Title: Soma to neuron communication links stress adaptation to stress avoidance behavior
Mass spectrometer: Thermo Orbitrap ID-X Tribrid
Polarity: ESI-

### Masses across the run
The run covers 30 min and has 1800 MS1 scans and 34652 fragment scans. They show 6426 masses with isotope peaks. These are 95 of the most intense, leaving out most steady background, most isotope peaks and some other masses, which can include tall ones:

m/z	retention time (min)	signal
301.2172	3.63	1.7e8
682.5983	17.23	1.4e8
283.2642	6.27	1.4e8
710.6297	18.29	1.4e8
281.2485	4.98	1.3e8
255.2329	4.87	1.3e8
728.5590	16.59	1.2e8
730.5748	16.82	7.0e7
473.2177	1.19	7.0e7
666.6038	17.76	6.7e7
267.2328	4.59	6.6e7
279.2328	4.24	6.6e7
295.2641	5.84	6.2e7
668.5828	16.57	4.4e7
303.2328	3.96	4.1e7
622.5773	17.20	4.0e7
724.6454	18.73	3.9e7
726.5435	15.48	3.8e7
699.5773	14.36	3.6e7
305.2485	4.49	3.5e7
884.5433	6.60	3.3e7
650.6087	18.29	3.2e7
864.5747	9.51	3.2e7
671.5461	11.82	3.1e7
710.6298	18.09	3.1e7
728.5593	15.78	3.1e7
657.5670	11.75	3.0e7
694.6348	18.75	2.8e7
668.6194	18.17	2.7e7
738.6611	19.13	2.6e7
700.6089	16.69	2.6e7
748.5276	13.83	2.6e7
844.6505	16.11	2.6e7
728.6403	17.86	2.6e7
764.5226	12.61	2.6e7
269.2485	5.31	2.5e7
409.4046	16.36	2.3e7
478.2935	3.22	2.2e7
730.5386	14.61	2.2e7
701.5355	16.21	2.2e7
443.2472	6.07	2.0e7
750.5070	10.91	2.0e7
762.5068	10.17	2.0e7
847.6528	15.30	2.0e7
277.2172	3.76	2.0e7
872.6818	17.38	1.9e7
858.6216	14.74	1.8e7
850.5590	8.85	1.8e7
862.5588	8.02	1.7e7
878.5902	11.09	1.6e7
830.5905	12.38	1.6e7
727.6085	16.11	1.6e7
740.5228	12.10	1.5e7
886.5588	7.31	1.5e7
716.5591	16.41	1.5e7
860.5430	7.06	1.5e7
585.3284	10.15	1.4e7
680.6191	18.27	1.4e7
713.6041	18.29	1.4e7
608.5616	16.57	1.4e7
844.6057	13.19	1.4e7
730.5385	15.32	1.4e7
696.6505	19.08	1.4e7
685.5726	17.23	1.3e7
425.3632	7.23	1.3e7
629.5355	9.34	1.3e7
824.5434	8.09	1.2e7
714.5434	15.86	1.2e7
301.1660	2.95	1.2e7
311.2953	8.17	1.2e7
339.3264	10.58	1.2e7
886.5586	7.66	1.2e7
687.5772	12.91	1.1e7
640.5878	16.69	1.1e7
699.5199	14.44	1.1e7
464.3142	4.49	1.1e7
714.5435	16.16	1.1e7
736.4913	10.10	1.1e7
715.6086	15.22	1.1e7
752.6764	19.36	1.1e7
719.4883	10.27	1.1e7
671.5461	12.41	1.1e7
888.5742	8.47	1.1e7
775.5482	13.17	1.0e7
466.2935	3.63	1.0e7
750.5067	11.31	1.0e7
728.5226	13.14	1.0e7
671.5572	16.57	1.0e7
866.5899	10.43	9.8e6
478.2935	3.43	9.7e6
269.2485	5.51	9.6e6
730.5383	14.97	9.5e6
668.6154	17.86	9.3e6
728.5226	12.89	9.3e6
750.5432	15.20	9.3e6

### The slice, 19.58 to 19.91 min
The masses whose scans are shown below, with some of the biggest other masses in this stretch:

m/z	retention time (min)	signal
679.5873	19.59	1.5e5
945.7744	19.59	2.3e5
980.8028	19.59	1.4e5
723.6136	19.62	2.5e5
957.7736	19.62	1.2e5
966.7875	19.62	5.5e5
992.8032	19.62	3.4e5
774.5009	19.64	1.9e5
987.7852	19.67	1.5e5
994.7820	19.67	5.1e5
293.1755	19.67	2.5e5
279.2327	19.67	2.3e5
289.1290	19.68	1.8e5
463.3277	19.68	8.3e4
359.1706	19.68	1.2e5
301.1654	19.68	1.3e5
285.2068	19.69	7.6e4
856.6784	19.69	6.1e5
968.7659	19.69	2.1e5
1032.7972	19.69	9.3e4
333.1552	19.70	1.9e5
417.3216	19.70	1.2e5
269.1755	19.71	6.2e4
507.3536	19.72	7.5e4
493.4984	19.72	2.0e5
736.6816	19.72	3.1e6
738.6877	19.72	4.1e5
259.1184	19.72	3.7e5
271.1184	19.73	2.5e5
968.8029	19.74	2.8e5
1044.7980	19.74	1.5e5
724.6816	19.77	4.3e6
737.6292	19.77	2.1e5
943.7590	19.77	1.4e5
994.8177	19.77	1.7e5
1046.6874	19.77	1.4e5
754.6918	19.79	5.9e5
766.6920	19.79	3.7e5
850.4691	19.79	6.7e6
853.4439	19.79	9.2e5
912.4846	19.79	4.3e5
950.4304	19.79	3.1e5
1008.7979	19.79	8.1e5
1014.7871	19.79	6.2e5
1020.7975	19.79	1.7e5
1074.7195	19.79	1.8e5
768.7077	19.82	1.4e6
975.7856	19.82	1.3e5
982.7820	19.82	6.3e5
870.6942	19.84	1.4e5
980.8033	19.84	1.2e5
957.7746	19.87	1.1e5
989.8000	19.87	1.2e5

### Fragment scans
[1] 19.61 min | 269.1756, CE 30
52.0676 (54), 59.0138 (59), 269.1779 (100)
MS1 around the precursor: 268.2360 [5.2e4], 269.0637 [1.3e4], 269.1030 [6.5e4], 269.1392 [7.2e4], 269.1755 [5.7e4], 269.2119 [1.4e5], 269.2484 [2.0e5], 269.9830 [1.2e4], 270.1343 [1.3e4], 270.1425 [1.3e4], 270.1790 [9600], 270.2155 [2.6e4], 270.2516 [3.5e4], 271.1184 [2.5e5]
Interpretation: The ion is C15H25O4-. This ion alone may not settle the call. Confidence 0.96.
Annotated peaks: 269.1779 C15H25O4- (precursor); 59.0138 C2H3O2-

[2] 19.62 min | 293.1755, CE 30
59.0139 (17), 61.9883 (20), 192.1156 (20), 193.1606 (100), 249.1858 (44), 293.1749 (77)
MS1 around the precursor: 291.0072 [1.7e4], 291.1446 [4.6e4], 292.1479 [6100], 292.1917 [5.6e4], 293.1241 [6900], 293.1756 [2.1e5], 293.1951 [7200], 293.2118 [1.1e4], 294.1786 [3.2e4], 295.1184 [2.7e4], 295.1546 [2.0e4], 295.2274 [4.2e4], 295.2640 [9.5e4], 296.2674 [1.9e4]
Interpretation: The ion is C17H25O4-. Confidence 0.99.
Annotated peaks: 293.1749 C17H25O4- (precursor); 249.1858 C16H25O2-; 193.1606 C13H21O-; 192.1156 C12H16O2-•; 59.0139 C2H3O2-

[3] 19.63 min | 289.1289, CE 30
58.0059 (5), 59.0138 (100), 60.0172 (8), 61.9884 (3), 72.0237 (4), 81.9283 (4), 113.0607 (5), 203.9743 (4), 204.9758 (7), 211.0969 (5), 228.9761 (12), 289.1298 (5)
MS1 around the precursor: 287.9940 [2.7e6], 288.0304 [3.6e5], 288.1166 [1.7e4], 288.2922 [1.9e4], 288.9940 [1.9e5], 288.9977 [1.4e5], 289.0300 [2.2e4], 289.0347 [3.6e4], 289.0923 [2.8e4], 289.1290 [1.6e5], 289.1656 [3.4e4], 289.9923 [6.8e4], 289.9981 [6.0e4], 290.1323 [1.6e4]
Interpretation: The ion is C13H21O7-. This ion alone may not settle the call. Confidence 0.94.
Annotated peaks: 289.1298 C13H21O7- (precursor); 211.0969 C11H15O4-; 113.0607 C6H9O2-; 59.0138 C2H3O2-

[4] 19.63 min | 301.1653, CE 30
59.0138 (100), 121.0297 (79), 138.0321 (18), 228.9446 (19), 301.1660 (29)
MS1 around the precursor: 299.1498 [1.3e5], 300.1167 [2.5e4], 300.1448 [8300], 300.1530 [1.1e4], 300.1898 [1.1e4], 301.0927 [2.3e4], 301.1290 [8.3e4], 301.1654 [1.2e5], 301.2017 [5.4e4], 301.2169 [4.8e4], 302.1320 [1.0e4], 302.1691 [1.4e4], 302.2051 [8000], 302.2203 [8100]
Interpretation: The ion is C15H25O6-. Confidence 0.91.
Annotated peaks: 301.1660 C15H25O6- (precursor); 138.0321 C7H6O3-•; 121.0297 C7H5O2-; 59.0138 C2H3O2-

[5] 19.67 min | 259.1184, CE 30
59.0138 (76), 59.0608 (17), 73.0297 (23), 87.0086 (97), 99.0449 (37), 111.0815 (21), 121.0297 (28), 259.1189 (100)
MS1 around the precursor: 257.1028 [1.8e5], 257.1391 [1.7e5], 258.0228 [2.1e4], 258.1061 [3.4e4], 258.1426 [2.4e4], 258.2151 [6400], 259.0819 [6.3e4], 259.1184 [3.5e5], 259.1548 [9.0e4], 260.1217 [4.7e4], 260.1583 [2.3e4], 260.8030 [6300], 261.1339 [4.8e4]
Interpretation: The ion is C12H19O6-. Confidence 1.00.
Annotated peaks: 259.1189 C12H19O6- (precursor); 121.0297 C7H5O2-; 111.0815 C7H11O-; 99.0449 C5H7O2-; 87.0086 C3H3O3-; 73.0297 C3H5O2-; 59.0138 C2H3O2-

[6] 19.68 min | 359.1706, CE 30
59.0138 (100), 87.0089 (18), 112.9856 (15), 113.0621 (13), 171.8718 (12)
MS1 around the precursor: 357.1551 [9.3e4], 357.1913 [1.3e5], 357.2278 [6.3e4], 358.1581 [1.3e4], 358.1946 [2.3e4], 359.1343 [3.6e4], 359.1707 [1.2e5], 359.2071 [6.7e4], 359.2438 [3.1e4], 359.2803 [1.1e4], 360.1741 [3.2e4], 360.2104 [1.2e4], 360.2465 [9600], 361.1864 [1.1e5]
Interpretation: The ion is C17H27O8-. Confidence 0.91.
Annotated peaks: 87.0089 C3H3O3-; 59.0138 C2H3O2-

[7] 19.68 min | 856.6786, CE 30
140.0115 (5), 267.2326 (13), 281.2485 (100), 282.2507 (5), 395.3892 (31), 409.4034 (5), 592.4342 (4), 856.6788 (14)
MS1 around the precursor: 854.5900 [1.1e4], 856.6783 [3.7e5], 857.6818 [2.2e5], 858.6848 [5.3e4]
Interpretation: Fragments are those of a phosphatidylethanolamine. Mass fits PE 18:1_26:0, C49H96NO8P, as [M-H]-.
Annotated peaks: 856.6788 C49H95NO8P- (precursor); 395.3892 C26H51O2-; 281.2485 C18H33O2-; 267.2326 C17H31O2-; 140.0115 C2H7NO4P-

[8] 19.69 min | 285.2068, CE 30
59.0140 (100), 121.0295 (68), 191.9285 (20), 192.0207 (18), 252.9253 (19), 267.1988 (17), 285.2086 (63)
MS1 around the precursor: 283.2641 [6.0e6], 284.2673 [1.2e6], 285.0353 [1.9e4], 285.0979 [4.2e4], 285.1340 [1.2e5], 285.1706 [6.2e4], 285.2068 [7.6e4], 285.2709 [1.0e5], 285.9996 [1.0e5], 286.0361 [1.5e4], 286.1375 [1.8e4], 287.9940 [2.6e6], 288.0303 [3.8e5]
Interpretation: The ion is C16H29O4-. Confidence 0.99.
Annotated peaks: 285.2086 C16H29O4- (precursor); 121.0295 C7H5O2-; 59.0140 C2H3O2-

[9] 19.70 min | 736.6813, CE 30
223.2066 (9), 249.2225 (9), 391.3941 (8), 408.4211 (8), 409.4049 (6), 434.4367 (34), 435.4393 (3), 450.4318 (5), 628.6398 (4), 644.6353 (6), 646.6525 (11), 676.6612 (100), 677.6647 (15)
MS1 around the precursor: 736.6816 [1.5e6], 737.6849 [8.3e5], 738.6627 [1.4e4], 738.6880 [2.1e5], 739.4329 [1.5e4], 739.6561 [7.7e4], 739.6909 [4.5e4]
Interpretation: Ion C46H90NO5-, likely [M+CH3COO]- of C44H87NO3; structure open. Confidence 0.99. Class: Sphingolipids.
Annotated peaks: 676.6612 C44H86NO3-; 644.6353 C43H82NO2-; 628.6398 C43H82NO-; 450.4318 C29H56NO2-; 434.4367 C29H56NO-; 409.4049 C27H53O2-; 408.4211 C27H54NO-; 391.3941 C27H51O-; 249.2225 C17H29O-; 223.2066 C15H27O-

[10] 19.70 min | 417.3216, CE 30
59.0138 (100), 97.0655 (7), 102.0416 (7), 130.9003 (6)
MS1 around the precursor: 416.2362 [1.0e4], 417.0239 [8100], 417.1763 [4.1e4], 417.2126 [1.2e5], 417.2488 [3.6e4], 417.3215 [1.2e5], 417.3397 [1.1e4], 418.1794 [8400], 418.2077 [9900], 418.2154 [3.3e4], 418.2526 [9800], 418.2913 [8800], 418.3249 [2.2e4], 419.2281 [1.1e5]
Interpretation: The ion is C23H45O6-. Confidence 0.94.
Annotated peaks: 97.0655 C6H9O-; 59.0138 C2H3O2-

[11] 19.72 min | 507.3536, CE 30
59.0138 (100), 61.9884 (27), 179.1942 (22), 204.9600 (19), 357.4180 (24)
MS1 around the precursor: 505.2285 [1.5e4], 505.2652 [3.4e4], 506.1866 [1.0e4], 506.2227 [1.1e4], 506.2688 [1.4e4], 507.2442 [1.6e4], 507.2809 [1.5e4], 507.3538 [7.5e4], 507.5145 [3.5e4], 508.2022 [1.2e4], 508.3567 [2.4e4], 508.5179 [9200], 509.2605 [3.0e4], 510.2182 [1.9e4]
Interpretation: Candidate ion formulas, none certain: C27H47N4O5-, score 0.10. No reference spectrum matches.

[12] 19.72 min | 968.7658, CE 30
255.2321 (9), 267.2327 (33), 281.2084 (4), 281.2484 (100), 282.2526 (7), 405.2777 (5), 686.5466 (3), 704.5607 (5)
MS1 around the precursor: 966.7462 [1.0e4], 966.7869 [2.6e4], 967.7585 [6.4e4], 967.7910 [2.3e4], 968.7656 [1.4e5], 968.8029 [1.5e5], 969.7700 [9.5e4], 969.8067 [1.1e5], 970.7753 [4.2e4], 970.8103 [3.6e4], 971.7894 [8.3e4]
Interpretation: Tentatively CCCCCCCCC=CCCCCCCCC(=O)OC(COC(=O)CCCCCCCCCCCCCC)COP(=O)(O)OCCNC(=O)CCCCCCCCCCCCCCCCC or a related isomer (C56H108NO9P, [M-H]-). Confidence 0.50. The spectrum may be mixed.
Annotated peaks: 704.5607 C39H79NO7P-; 405.2777 C21H42O5P-; 281.2484 C18H33O2-; 267.2327 C17H31O2-; 255.2321 C16H31O2-

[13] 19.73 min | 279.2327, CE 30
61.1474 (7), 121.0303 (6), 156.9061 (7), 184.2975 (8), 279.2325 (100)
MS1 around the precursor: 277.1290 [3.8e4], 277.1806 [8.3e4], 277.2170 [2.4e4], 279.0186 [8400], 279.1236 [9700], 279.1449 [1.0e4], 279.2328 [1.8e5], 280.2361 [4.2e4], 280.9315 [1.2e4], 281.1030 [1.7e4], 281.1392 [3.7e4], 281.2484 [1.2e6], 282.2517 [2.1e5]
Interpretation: Tentative composition C18H31O2-. This ion alone may not settle the call.

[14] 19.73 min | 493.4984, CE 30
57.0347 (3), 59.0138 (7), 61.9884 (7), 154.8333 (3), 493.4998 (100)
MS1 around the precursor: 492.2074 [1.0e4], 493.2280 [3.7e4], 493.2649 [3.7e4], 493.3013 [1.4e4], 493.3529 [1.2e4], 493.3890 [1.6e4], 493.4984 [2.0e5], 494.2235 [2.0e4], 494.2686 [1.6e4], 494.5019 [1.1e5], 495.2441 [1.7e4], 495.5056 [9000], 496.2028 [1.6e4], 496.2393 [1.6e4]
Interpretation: Tentative composition C33H65O2-. Confidence 0.66.
Annotated peaks: 493.4998 C33H65O2- (precursor); 59.0138 C2H3O2-; 57.0347 C3H5O-

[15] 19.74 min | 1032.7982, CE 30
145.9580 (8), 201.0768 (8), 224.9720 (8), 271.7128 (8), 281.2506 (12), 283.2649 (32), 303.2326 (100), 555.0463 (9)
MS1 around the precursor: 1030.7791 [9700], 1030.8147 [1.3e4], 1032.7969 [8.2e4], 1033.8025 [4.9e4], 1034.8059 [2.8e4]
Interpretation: Tentative composition C61H111NO9P-. Confidence 0.66.
Annotated peaks: 303.2326 C20H31O2-; 283.2649 C18H35O2-; 201.0768 C9H13O5-
Ranked candidates for C61H112NO9P [M-H]-: 0.10 CCCCCC=CCC=CCC=CCC=CCCCC(=O)OC(COC(=O)CCCCCCCCCCCCCCCCC)COP(=O)(O)OCCNC(=O)CCCCCCCCCCCCCCCCC; 0.90 none of these

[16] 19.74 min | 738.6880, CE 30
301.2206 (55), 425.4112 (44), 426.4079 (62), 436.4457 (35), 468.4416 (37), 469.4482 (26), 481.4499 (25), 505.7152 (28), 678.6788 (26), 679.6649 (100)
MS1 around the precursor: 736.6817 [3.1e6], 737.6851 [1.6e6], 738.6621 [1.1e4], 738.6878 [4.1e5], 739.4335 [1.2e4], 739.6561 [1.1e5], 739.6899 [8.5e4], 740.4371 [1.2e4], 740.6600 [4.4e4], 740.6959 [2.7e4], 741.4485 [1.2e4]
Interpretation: Tentative composition C46H90NO5-. What was isolated is the M+2 isotope of that ion.

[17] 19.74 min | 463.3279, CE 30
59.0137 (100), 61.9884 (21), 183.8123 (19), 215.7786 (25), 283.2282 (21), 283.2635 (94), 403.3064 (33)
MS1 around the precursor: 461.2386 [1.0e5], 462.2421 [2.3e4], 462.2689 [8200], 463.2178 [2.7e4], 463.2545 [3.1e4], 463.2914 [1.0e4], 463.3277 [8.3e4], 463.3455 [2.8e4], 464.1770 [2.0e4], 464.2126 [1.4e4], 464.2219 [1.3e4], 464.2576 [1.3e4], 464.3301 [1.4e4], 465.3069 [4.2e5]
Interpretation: Tentative composition C24H47O8-. This ion alone may not settle the call. Confidence 0.81. The spectrum may be mixed.
Annotated peaks: 403.3064 C22H43O6-; 283.2635 C18H35O2-; 283.2282 C17H31O3-; 59.0137 C2H3O2-

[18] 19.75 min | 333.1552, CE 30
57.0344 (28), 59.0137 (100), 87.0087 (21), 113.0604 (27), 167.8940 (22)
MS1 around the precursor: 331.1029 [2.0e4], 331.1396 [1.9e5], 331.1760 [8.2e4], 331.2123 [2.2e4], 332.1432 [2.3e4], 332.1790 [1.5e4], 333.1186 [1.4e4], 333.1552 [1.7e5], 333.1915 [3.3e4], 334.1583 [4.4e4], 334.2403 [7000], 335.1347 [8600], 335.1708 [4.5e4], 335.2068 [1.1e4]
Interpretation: Tentative composition C15H25O8-. Confidence 0.88.
Annotated peaks: 113.0604 C6H9O2-; 87.0087 C3H3O3-; 59.0137 C2H3O2-; 57.0344 C3H5O-

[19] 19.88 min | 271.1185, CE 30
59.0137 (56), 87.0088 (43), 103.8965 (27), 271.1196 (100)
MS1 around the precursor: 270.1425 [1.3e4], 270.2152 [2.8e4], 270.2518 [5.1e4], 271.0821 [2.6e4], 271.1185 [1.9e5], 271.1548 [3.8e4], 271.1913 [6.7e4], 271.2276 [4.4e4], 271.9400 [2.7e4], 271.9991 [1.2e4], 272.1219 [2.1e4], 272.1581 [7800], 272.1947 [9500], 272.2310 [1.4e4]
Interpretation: Tentative composition C13H19O6-. Confidence 0.73.
Annotated peaks: 271.1196 C13H19O6- (precursor); 87.0088 C3H3O3-; 59.0137 C2H3O2-

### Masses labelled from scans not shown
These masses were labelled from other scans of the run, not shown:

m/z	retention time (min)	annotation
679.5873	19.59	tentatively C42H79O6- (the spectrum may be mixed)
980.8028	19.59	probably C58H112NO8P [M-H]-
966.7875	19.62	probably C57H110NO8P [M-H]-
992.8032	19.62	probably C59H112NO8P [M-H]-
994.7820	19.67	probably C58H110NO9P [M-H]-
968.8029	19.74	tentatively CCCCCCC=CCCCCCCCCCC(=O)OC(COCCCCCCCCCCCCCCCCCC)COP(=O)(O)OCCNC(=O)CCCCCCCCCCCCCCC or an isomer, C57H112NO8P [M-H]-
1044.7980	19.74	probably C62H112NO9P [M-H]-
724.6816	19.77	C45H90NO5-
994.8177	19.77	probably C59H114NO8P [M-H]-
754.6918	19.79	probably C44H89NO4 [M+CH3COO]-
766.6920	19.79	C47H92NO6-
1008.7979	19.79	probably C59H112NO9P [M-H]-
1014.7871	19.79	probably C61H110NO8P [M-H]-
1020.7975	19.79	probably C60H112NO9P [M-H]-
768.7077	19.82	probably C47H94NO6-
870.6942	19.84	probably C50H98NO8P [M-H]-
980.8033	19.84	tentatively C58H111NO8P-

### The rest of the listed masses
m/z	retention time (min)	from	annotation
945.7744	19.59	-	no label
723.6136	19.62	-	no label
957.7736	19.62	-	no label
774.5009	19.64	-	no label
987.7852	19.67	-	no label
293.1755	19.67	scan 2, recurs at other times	C17H25O4- (perhaps background, or a peak's tail)
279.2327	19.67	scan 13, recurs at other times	tentatively C18H31O2- (perhaps background, or a peak's tail)
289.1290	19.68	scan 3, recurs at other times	probably C13H21O7- (perhaps background, or a peak's tail)
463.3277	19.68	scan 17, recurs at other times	tentatively C24H47O8- (the spectrum may be mixed) (perhaps background, or a peak's tail)
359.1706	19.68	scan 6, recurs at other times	C17H27O8- (perhaps background, or a peak's tail)
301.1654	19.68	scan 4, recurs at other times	C15H25O6- (perhaps background, or a peak's tail)
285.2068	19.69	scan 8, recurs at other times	C16H29O4- (perhaps background, or a peak's tail)
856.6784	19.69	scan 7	PE 18:1_26:0, C49H96NO8P [M-H]-
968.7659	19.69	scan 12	tentatively CCCCCCCCC=CCCCCCCCC(=O)OC(COC(=O)CCCCCCCCCCCCCC)COP(=O)(O)OCCNC(=O)CCCCCCCCCCCCCCCCC or an isomer, C56H108NO9P [M-H]- (the spectrum may be mixed)
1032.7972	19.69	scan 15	tentatively C61H111NO9P-
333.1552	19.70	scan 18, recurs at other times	tentatively C15H25O8- (perhaps background, or a peak's tail)
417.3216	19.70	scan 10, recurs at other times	C23H45O6- (perhaps background, or a peak's tail)
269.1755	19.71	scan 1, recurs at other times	probably C15H25O4- (perhaps background, or a peak's tail)
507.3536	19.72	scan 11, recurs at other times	no label (perhaps background, or a peak's tail)
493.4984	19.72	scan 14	tentatively C33H65O2-
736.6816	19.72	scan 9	probably C44H87NO3 [M+CH3COO]-
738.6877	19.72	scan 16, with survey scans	probably an isotope peak of 736.6816
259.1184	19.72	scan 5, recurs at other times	C12H19O6- (perhaps background, or a peak's tail)
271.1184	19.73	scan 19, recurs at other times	tentatively C13H19O6- (perhaps background, or a peak's tail)
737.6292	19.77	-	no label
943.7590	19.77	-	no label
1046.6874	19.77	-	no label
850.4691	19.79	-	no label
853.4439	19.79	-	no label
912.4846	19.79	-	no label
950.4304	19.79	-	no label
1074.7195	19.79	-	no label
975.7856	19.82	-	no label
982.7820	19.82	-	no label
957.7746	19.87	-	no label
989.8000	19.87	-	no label